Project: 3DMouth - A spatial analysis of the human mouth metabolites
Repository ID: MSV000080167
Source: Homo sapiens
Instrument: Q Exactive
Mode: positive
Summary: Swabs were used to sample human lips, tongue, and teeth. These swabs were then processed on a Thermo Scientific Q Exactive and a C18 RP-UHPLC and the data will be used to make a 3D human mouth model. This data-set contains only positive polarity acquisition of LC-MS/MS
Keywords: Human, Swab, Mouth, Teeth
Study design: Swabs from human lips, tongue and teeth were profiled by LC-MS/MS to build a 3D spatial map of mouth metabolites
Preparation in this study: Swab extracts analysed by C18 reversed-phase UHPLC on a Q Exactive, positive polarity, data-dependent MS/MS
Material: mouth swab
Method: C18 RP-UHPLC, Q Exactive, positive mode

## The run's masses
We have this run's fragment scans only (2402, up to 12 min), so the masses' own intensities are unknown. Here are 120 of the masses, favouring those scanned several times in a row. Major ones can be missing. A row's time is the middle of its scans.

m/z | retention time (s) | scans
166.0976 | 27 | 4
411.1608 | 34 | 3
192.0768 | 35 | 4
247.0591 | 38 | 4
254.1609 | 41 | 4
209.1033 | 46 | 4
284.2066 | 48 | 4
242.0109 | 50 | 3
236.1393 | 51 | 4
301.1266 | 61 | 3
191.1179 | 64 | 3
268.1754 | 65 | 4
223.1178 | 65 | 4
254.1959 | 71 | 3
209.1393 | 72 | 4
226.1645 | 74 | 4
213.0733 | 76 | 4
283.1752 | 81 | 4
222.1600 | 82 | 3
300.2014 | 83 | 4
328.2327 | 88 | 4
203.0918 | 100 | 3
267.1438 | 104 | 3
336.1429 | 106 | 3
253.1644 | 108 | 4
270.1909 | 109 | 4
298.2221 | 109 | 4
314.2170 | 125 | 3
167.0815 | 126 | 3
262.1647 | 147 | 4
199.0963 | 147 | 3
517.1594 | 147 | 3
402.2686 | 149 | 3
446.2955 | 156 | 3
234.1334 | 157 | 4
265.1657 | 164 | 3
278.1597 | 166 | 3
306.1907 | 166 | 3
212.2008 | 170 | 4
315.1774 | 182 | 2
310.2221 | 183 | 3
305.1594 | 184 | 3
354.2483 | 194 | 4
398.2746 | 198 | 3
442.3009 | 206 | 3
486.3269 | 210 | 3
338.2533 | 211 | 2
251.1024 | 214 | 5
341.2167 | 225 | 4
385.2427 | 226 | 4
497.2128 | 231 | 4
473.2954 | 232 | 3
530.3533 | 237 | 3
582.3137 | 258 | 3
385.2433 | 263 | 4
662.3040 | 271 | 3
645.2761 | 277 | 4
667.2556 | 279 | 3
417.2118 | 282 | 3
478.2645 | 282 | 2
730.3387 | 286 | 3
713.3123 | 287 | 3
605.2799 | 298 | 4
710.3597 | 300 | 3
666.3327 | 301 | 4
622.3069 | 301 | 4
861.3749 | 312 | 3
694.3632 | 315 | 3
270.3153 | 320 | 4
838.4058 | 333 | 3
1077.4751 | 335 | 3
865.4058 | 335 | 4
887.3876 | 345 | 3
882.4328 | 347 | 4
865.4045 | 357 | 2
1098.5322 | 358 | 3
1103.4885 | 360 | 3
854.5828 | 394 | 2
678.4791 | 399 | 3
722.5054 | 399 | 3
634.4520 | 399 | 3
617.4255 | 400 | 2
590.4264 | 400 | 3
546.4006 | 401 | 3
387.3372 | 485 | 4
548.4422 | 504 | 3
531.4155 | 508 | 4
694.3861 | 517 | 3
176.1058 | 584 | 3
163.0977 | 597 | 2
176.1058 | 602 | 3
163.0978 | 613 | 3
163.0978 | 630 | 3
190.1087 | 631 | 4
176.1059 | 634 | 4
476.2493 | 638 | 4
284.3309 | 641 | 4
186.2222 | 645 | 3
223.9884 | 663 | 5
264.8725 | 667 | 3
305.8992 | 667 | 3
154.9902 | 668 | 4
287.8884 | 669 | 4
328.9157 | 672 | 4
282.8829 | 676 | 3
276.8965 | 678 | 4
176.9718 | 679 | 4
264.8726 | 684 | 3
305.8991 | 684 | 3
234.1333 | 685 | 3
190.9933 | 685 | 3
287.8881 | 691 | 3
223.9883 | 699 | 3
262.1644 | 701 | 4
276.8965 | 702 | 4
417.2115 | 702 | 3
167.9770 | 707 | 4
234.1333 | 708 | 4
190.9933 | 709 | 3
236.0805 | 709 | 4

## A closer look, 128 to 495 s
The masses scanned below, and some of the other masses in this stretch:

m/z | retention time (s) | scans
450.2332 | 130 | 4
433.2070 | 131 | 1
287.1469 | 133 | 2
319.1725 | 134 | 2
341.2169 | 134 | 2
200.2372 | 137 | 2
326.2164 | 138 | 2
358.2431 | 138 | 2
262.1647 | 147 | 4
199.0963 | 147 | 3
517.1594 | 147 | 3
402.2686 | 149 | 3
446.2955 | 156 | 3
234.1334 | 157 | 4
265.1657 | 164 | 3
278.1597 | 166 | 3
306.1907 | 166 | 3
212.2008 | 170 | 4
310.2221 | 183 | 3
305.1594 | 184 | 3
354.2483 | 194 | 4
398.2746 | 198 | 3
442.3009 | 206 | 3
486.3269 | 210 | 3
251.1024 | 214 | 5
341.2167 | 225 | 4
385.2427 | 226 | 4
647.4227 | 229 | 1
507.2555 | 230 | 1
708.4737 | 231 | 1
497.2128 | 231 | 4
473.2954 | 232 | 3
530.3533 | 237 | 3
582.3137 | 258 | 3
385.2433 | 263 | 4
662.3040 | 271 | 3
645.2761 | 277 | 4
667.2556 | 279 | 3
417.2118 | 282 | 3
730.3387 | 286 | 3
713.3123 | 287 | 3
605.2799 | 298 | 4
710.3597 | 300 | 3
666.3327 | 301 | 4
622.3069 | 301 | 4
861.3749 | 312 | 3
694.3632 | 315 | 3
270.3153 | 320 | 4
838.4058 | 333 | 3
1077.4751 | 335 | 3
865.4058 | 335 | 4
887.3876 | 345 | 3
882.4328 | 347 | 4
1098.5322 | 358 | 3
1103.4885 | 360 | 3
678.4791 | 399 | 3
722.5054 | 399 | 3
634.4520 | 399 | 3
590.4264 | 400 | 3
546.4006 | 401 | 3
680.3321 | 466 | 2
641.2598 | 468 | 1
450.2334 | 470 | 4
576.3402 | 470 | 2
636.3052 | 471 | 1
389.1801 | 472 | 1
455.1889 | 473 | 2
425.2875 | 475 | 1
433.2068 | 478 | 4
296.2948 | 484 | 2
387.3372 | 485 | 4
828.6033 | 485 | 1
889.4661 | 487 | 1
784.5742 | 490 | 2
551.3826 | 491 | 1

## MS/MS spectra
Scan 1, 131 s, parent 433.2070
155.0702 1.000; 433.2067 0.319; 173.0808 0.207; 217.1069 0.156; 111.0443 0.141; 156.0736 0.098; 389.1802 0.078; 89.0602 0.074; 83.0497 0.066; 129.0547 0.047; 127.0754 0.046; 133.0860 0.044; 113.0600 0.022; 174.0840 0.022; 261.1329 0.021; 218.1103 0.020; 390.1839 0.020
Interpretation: Tentatively 1,4,7,14,17,20-hexaoxacyclohexacosane-8,13,21,26-tetrone, O=C1CCCCC(=O)OCCOCCOC(=O)CCCCC(=O)OCCOCCO1 (C20H32O10, [M+H]+). Class: Carboxylic acids and derivatives.
Peaks: 433.2067: C20H33O10+ precursor | 389.1802: C18H29O9+ | 217.1069: C10H17O5+ | 129.0547: C6H9O3+ | 127.0754: C7H11O2+ | 111.0443: C6H7O2+ | 89.0602: C4H9O2+ | 83.0497: C5H7O+
Structure candidates for C20H32O10 [M+H]+, most likely first: 67% 1,4,7,14,17,20-hexaoxacyclohexacosane-8,13,21,26-tetrone, O=C1CCCCC(=O)OCCOCCOC(=O)CCCCC(=O)OCCOCCO1 | 33% none of these

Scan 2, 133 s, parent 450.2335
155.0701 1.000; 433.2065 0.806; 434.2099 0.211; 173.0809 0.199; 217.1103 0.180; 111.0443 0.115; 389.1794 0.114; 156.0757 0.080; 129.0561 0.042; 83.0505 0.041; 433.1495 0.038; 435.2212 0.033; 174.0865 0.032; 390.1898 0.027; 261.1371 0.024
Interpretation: [M+NH4]+ of C20H32O10, probably 1,4,7,14,17,20-hexaoxacyclohexacosane-8,13,21,26-tetrone, O=C1CCCCC(=O)OCCOCCOC(=O)CCCCC(=O)OCCOCCO1. Class: Carboxylic acids and derivatives.
Peaks: 433.2065: C20H33O10+ | 389.1794: C18H29O9+ | 217.1103: C13H15NO2+• | 111.0443: C6H7O2+
Structure candidates for C20H32O10 [M+NH4]+, most likely first: 74% 1,4,7,14,17,20-hexaoxacyclohexacosane-8,13,21,26-tetrone, O=C1CCCCC(=O)OCCOCCOC(=O)CCCCC(=O)OCCOCCO1 | 26% none of these

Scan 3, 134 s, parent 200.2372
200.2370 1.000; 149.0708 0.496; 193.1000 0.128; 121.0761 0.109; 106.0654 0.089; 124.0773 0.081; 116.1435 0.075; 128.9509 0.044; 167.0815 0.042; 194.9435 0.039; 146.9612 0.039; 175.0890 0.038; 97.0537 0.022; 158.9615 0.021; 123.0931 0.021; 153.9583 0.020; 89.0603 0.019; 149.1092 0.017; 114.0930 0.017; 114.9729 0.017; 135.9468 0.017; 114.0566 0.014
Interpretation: Best ion formula, uncertain: C13H30N+. A better scan would help confirm this.

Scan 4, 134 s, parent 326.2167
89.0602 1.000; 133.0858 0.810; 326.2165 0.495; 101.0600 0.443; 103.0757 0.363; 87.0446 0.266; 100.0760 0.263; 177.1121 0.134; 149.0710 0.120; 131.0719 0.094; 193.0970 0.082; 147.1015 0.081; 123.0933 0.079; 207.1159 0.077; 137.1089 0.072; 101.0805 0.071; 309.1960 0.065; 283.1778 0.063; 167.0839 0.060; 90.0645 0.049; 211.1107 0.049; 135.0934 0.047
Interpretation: Best ion formula, uncertain: C14H32NO7+. A better scan would help confirm this.
Peaks: 326.2165: C14H32NO7+ precursor | 177.1121: C8H17O4+ | 147.1015: C7H15O3+ | 103.0757: C5H11O2+ | 101.0600: C5H9O2+ | 89.0602: C4H9O2+ | 87.0446: C4H7O2+

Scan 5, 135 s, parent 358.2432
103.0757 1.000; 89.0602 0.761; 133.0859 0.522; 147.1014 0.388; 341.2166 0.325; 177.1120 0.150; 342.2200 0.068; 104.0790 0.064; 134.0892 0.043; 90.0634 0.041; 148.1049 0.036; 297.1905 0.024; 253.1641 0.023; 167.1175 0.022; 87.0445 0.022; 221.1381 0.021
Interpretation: [M+NH4]+ of C15H32O8, probably COCCOCCOCCOCCOCCOCCOCCO. Class: Organooxygen compounds.
Peaks: 341.2166: C15H33O8+ | 177.1120: C8H17O4+ | 147.1014: C7H15O3+ (piece *CCOCCOCCOC) | 103.0757: C5H11O2+ (piece *CCOCCOC) | 89.0602: C4H9O2+
Structure candidates for C15H32O8 [M+NH4]+, most likely first: 76% COCCOCCOCCOCCOCCOCCOCCO | 24% none of these

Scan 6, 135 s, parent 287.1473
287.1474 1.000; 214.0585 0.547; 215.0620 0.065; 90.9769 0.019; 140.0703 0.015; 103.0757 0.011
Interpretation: Best ion formula, uncertain: C13H20N4NaO2+. This ion alone may not settle the call.
Peaks: 287.1474: C13H20N4NaO2+ precursor | 214.0585: C9H9N3NaO2+

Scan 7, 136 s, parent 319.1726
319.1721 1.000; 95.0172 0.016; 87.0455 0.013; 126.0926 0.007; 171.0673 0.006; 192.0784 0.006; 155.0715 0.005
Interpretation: Ion formula C13H28NaO7+; adduct and structure open. This ion alone may not settle the call.

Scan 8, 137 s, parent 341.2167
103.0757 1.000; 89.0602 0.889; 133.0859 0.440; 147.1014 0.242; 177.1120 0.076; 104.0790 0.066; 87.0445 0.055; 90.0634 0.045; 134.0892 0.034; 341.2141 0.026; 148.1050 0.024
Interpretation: Comes out with scan 5, and the two masses fit one molecule, C15H32O8, as [M+NH4]+ there and [M+H]+ here. Tentatively COCCOCCOCCOCCOCCOCCOCCO or a related isomer (C15H32O8, [M+H]+). Class: Organooxygen compounds.
Peaks: 341.2141: C15H33O8+ precursor | 177.1120: C8H17O4+ | 147.1014: C7H15O3+ | 103.0757: C5H11O2+ | 89.0602: C4H9O2+ | 87.0445: C4H7O2+
Structure candidates for C15H32O8 [M+H]+, most likely first: 41% COCCOCCOCCOCCOCCOCCOCCO | 59% none of these

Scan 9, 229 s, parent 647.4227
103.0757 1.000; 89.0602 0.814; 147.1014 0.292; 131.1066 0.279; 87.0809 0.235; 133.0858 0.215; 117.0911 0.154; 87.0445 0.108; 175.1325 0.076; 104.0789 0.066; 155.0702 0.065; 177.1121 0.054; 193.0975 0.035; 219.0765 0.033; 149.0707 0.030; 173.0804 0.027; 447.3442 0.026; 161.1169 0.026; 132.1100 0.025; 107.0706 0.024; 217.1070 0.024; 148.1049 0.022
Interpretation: Best ion formula, uncertain: C30H63O14+.
Peaks: 177.1121: C8H17O4+ | 175.1325: C9H19O3+ | 147.1014: C7H15O3+ | 131.1066: C7H15O2+ | 117.0911: C6H13O2+ | 103.0757: C5H11O2+ | 89.0602: C4H9O2+ | 87.0809: C5H11O+ | 87.0445: C4H7O2+
Structure candidates for C30H62O14 [M+H]+, most likely first: 8% CCCOCCOCCOCCOCCOCCOCCOCCOCCOCCOCCOCCOCCOCCOC | 4% COCCOCCOCCOCCOCCOCCOCCOCCOCCOCCOCCOCCOCCOC(C)C (in silico) | 88% none of these

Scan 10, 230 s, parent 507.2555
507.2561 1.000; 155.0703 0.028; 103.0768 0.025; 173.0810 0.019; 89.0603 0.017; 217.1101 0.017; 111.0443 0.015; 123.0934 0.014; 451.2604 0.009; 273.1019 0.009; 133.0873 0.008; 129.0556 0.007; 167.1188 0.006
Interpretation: Best ion formula, uncertain: C22H44KO10+. This ion alone may not settle the call.

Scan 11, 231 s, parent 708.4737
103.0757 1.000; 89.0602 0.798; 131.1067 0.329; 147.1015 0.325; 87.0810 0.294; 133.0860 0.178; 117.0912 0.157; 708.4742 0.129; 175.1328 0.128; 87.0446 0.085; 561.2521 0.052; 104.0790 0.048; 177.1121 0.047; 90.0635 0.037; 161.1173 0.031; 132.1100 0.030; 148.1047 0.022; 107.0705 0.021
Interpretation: Likely formula C32H66O15 ([M+NH4]+, ion C32H70NO15+). Class: Organooxygen compounds.
Peaks: 708.4742: C32H70NO15+ precursor | 177.1121: C8H17O4+ | 175.1328: C9H19O3+ | 147.1015: C7H15O3+ | 131.1067: C7H15O2+ | 117.0912: C6H13O2+ | 103.0757: C5H11O2+ | 89.0602: C4H9O2+ | 87.0810: C5H11O+ | 87.0446: C4H7O2+

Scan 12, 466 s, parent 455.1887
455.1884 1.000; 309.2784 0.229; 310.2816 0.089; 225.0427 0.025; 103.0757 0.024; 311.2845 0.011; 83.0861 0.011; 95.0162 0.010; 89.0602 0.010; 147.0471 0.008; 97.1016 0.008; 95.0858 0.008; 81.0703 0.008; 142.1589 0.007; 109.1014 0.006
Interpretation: Ion formula C20H32NaO10+; adduct and structure open. This ion alone may not settle the call.

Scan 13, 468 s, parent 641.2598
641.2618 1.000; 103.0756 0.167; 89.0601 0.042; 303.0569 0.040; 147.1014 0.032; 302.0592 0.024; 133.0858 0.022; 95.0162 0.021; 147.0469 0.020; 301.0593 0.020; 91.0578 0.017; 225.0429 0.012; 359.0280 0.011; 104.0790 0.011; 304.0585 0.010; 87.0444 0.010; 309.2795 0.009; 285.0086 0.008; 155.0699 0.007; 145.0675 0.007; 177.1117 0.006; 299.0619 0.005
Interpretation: Fragments with one fitting formula: 89.0601 C4H9O2+, 87.0444 C4H7O2+. Commonly read as 89.0601 (polyethylene glycol unit), though other structures fit.

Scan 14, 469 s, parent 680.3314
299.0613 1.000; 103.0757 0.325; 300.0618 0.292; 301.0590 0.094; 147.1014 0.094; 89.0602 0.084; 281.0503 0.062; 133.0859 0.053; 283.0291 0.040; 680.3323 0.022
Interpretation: Likely siloxane background ion.

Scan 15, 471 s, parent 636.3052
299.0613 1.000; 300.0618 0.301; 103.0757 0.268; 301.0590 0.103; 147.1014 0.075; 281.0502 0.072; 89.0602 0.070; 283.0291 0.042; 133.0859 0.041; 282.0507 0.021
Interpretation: Likely siloxane background ion.

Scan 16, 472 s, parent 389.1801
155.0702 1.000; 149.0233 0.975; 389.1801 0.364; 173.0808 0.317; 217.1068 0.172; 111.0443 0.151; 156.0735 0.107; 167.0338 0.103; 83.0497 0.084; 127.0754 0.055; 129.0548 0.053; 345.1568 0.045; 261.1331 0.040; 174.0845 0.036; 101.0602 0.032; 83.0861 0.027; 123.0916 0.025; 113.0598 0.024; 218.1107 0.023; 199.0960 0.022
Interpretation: Tentatively 1,4,7,14,17-pentaoxacyclotricosane-8,13,18,23-tetrone, O=C1CCCCC(=O)OCCOC(=O)CCCCC(=O)OCCOCCO1 (C18H28O9, [M+H]+).
Peaks: 389.1801: C18H29O9+ precursor | 345.1568: C16H25O8+ | 261.1331: C12H21O6+ | 217.1068: C10H17O5+ | 167.0338: C8H7O4+ | 149.0233: C8H5O3+ | 129.0548: C6H9O3+ | 127.0754: C7H11O2+ | 111.0443: C6H7O2+ | 83.0497: C5H7O+
Structure candidates for C18H28O9 [M+H]+, most likely first: 65% 1,4,7,14,17-pentaoxacyclotricosane-8,13,18,23-tetrone, O=C1CCCCC(=O)OCCOC(=O)CCCCC(=O)OCCOCCO1 | 35% none of these

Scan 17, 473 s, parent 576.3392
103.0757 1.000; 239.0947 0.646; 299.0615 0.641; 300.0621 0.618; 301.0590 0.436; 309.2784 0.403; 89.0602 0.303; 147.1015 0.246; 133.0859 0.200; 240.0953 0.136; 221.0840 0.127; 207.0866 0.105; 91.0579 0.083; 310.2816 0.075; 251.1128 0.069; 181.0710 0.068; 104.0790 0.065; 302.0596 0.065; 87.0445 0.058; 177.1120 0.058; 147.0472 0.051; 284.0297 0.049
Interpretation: Fragments with one fitting formula: 89.0602 C4H9O2+, 87.0445 C4H7O2+. Commonly read as 89.0602 (polyethylene glycol unit), though other structures fit.

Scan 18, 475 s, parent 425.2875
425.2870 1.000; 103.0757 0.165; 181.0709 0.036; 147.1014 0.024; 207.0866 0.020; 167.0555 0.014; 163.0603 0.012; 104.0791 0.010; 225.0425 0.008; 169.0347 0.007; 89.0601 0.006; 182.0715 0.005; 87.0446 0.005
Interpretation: Likely Span 40, CCCCCCCCCCCCCCCC(=O)OCC(O)C1OCC(O)C1O or a close isomer (C22H42O6, [M+Na]+). A better scan would help confirm this.
Peaks: 425.2870: C22H42NaO6+ precursor | 207.0866: C8H15O6+ | 181.0709: C6H13O6+ | 167.0555: C5H11O6+ | 163.0603: C6H11O5+ | 147.1014: C7H15O3+ | 103.0757: C5H11O2+
Structure candidates for C22H42O6 [M+Na]+, most likely first: 34% Span 40, CCCCCCCCCCCCCCCC(=O)OCC(O)C1OCC(O)C1O | 66% none of these

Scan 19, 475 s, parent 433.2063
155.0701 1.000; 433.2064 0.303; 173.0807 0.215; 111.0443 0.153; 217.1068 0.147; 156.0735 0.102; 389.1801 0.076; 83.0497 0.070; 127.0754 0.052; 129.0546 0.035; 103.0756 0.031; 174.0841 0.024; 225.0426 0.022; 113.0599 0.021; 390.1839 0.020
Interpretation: Tentatively 1,4,7,14,17,20-hexaoxacyclohexacosane-8,13,21,26-tetrone, O=C1CCCCC(=O)OCCOCCOC(=O)CCCCC(=O)OCCOCCO1 (C20H32O10, [M+H]+). Class: Carboxylic acids and derivatives.
Peaks: 433.2064: C20H33O10+ precursor | 389.1801: C18H29O9+ | 217.1068: C10H17O5+ | 127.0754: C7H11O2+ | 111.0443: C6H7O2+ | 83.0497: C5H7O+
Structure candidates for C20H32O10 [M+H]+, most likely first: 67% 1,4,7,14,17,20-hexaoxacyclohexacosane-8,13,21,26-tetrone, O=C1CCCCC(=O)OCCOCCOC(=O)CCCCC(=O)OCCOCCO1 | 33% none of these

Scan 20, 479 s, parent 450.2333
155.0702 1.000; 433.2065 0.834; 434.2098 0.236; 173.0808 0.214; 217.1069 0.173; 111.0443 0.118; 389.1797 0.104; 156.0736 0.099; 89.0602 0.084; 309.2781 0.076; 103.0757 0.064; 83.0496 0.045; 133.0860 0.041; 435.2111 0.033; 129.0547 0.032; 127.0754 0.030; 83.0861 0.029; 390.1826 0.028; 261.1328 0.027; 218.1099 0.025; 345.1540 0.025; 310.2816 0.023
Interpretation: [M+NH4]+ of C20H32O10, probably 1,4,7,14,17,20-hexaoxacyclohexacosane-8,13,21,26-tetrone, O=C1CCCCC(=O)OCCOCCOC(=O)CCCCC(=O)OCCOCCO1. Class: Carboxylic acids and derivatives.
Peaks: 433.2065: C20H33O10+ | 389.1797: C18H29O9+ | 217.1069: C10H17O5+ | 111.0443: C6H7O2+ | 103.0757: C5H11O2+ | 89.0602: C4H9O2+ | 83.0496: C5H7O+
Structure candidates for C20H32O10 [M+NH4]+, most likely first: 74% 1,4,7,14,17,20-hexaoxacyclohexacosane-8,13,21,26-tetrone, O=C1CCCCC(=O)OCCOCCOC(=O)CCCCC(=O)OCCOCCO1 | 26% none of these

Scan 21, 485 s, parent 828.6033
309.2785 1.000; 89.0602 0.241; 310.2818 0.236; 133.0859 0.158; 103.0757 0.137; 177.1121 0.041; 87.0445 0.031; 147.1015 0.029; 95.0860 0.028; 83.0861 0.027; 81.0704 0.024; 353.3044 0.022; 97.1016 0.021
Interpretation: Tentatively CCCCCCCCC=CCCCCCCCC(=O)OCCOCCOCCOCCOCCOCCOCCOCCOCCOCCOCCOCCO or a related isomer (C42H82O14, [M+NH4]+).
Peaks: 309.2785: C20H37O2+ | 177.1121: C8H17O4+ | 103.0757: C5H11O2+ | 89.0602: C4H9O2+

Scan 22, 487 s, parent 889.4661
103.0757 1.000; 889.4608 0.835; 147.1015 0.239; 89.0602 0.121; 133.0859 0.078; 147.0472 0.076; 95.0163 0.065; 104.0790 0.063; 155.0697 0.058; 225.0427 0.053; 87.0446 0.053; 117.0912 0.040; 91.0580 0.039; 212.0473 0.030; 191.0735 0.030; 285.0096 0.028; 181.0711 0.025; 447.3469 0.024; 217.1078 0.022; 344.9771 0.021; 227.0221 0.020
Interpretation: Fragments with one fitting formula: 89.0602 C4H9O2+, 87.0446 C4H7O2+.

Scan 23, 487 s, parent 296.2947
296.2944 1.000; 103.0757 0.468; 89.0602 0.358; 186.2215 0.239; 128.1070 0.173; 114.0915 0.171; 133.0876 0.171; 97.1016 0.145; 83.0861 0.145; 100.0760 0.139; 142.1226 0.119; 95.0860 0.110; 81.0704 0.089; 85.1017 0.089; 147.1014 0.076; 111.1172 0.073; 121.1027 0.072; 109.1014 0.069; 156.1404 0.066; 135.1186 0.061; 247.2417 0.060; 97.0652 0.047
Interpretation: Likely formula C19H37NO ([M+H]+, ion C19H38NO+).
Peaks: 296.2944: C19H38NO+ precursor | 247.2417: C18H31+ | 186.2215: C12H28N+ | 142.1226: C8H16NO+ | 128.1070: C7H14NO+ | 114.0915: C6H12NO+ | 111.1172: C8H15+ | 109.1014: C8H13+ | 100.0760: C5H10NO+ | 97.1016: C7H13+ | 97.0652: C6H9O+ | 95.0860: C7H11+ | 85.1017: C6H13+ | 83.0861: C6H11+ | 81.0704: C6H9+

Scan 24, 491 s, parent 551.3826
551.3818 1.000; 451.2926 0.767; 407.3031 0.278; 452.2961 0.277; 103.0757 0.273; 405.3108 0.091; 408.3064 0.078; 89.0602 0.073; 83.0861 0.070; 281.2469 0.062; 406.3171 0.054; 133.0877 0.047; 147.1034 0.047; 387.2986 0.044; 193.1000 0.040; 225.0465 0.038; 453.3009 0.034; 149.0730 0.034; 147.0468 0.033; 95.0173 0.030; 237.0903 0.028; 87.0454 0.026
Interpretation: Best ion formula, uncertain: C32H52N2NaO4+. This ion alone may not settle the call.
Peaks: 551.3818: C32H52N2NaO4+ precursor | 451.2926: C26H40N2NaO3+ | 407.3031: C25H40N2NaO+ | 387.2986: C22H40N2NaO2+ | 103.0757: C5H11O2+ | 83.0861: C6H11+

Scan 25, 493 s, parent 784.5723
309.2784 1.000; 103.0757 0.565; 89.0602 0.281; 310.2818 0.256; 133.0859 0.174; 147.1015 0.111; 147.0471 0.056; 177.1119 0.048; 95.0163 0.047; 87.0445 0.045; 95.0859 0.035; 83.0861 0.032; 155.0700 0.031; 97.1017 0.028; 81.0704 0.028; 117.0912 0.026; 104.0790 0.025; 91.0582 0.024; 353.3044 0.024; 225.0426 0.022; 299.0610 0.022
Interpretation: Likely formula C40H78O13 ([M+NH4]+, ion C40H82NO13+).
Peaks: 309.2784: C20H37O2+ | 177.1119: C8H17O4+ | 147.1015: C7H15O3+ | 103.0757: C5H11O2+ | 89.0602: C4H9O2+ | 87.0445: C4H7O2+
Structure candidates for C40H78O13 [M+NH4]+, most likely first: 11% CCCCCCCCC=CCCCCCCCC(=O)OCCOCCOCCOCCOCCOCCOCCOCCOCCOCCOCCO (in silico) | 89% none of these

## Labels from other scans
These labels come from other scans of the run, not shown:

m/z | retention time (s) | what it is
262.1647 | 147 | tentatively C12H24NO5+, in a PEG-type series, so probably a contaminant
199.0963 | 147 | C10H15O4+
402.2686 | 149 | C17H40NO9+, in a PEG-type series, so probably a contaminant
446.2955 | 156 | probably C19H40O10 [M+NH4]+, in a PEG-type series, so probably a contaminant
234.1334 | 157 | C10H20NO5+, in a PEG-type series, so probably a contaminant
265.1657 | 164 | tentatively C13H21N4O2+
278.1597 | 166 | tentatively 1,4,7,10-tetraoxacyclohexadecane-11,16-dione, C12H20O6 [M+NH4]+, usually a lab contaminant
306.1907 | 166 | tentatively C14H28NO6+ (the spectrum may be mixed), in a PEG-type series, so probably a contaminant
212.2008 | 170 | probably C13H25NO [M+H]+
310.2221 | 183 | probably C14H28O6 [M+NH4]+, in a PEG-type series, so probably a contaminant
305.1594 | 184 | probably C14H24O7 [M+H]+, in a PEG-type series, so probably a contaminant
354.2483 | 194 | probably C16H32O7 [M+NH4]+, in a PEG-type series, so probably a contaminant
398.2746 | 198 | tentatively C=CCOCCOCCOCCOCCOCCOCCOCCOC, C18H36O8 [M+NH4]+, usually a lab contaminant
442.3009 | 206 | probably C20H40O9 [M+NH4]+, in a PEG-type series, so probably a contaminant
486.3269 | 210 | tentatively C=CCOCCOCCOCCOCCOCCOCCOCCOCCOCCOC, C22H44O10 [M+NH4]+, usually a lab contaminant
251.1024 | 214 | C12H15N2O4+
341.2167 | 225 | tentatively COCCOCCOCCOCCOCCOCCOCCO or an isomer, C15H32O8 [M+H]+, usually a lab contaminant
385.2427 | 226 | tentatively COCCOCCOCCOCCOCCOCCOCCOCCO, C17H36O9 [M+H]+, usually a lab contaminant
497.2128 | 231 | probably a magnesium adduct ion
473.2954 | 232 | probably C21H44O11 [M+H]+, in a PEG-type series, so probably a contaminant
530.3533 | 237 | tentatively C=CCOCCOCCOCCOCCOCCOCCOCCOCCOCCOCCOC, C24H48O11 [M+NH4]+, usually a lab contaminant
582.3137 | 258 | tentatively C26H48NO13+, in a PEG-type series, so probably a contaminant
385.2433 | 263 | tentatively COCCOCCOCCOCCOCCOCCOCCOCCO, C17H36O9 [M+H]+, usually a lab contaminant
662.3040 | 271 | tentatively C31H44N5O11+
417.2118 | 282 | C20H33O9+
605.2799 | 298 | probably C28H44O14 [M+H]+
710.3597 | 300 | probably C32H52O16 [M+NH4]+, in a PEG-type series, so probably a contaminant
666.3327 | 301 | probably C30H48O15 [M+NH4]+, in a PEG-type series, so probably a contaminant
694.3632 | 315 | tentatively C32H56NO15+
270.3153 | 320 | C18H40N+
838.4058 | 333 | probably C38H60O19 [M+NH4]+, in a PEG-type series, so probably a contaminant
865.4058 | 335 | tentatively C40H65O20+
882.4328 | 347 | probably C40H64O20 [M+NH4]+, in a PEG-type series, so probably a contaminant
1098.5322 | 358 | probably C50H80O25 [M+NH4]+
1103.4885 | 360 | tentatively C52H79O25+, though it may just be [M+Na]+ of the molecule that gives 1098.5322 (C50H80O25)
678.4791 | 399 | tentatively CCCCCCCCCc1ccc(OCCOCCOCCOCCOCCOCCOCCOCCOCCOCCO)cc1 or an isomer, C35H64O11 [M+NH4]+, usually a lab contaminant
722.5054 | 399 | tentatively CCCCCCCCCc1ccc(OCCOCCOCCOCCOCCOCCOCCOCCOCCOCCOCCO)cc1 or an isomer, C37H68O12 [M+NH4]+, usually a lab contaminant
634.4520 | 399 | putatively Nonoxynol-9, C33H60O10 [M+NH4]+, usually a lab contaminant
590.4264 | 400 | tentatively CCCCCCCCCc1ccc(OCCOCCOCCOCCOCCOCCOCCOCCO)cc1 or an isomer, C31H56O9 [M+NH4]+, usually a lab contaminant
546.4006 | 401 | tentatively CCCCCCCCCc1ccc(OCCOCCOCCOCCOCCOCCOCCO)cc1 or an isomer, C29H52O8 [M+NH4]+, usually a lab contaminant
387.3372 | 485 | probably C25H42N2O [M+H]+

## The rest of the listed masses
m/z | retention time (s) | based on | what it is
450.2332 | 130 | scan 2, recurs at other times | likely 1,4,7,14,17,20-hexaoxacyclohexacosane-8,13,21,26-tetrone, C20H32O10 [M+NH4]+, usually a lab contaminant (perhaps background, or a peak's tail)
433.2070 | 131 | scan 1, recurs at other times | tentatively 1,4,7,14,17,20-hexaoxacyclohexacosane-8,13,21,26-tetrone, C20H32O10 [M+H]+, usually a lab contaminant (perhaps background, or a peak's tail)
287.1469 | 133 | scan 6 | tentatively C13H20N4NaO2+
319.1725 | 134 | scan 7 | probably C13H28NaO7+
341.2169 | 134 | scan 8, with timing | probably [M+H]+ of the molecule that gives 358.2431 (likely COCCOCCOCCOCCOCCOCCOCCO), usually a lab contaminant
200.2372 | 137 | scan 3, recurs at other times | tentatively C13H30N+ (perhaps background, or a peak's tail)
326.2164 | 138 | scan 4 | tentatively C14H32NO7+
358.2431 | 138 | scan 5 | likely COCCOCCOCCOCCOCCOCCOCCO, C15H32O8 [M+NH4]+, usually a lab contaminant
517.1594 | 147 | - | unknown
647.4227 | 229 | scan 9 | tentatively C30H63O14+
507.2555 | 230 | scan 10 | tentatively C22H44KO10+
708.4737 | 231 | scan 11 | probably C32H66O15 [M+NH4]+, in a PEG-type series, so probably a contaminant
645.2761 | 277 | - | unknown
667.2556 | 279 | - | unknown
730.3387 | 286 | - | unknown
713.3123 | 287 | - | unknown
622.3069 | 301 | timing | probably [M+NH4]+ of the molecule that gives 605.2799 (C28H44O14)
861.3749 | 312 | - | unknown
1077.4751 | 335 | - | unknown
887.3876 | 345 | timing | probably [M+Na]+ of the molecule that gives 882.4328 (C40H64O20), in a PEG-type series, so probably a contaminant
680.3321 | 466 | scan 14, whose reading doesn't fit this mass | likely an ethoxylated polymer, one of a series 44.026 Da apart in neutral mass
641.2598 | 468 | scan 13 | unknown
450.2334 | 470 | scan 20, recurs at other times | likely 1,4,7,14,17,20-hexaoxacyclohexacosane-8,13,21,26-tetrone, C20H32O10 [M+NH4]+, usually a lab contaminant (perhaps background, or a peak's tail)
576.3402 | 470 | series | likely an ethoxylated polymer, one of a series 44.026 Da apart in neutral mass
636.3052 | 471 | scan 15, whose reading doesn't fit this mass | likely an ethoxylated polymer, one of a series 44.026 Da apart in neutral mass
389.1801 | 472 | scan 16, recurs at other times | tentatively 1,4,7,14,17-pentaoxacyclotricosane-8,13,18,23-tetrone, C18H28O9 [M+H]+, usually a lab contaminant (perhaps background, or a peak's tail)
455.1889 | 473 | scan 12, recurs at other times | probably C20H32NaO10+ (perhaps background, or a peak's tail)
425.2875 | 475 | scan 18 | likely Span 40 or an isomer, C22H42O6 [M+Na]+, usually a lab contaminant
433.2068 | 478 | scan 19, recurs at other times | tentatively 1,4,7,14,17,20-hexaoxacyclohexacosane-8,13,21,26-tetrone, C20H32O10 [M+H]+, usually a lab contaminant (perhaps background, or a peak's tail)
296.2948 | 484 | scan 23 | probably C19H37NO [M+H]+
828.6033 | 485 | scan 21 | tentatively CCCCCCCCC=CCCCCCCCC(=O)OCCOCCOCCOCCOCCOCCOCCOCCOCCOCCOCCOCCO or an isomer, C42H82O14 [M+NH4]+, usually a lab contaminant
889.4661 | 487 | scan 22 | unknown
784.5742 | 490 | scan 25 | probably C40H78O13 [M+NH4]+
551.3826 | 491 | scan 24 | tentatively C32H52N2NaO4+

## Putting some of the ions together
- At 138 s, 2 masses probably come from one molecule, likely COCCOCCOCCOCCOCCOCCOCCO (C15H32O8), usually a lab contaminant: 358.2431 [M+NH4]+ and 341.2169 [M+H]+.
- At 298 s, 2 masses probably come from one molecule, C28H44O14: 605.2799 [M+H]+ and 622.3069 [M+NH4]+.
- At 347 s, 2 masses probably come from one molecule, C40H64O20, in a PEG-type series, so probably a contaminant: 882.4328 [M+NH4]+ and 887.3876 [M+Na]+.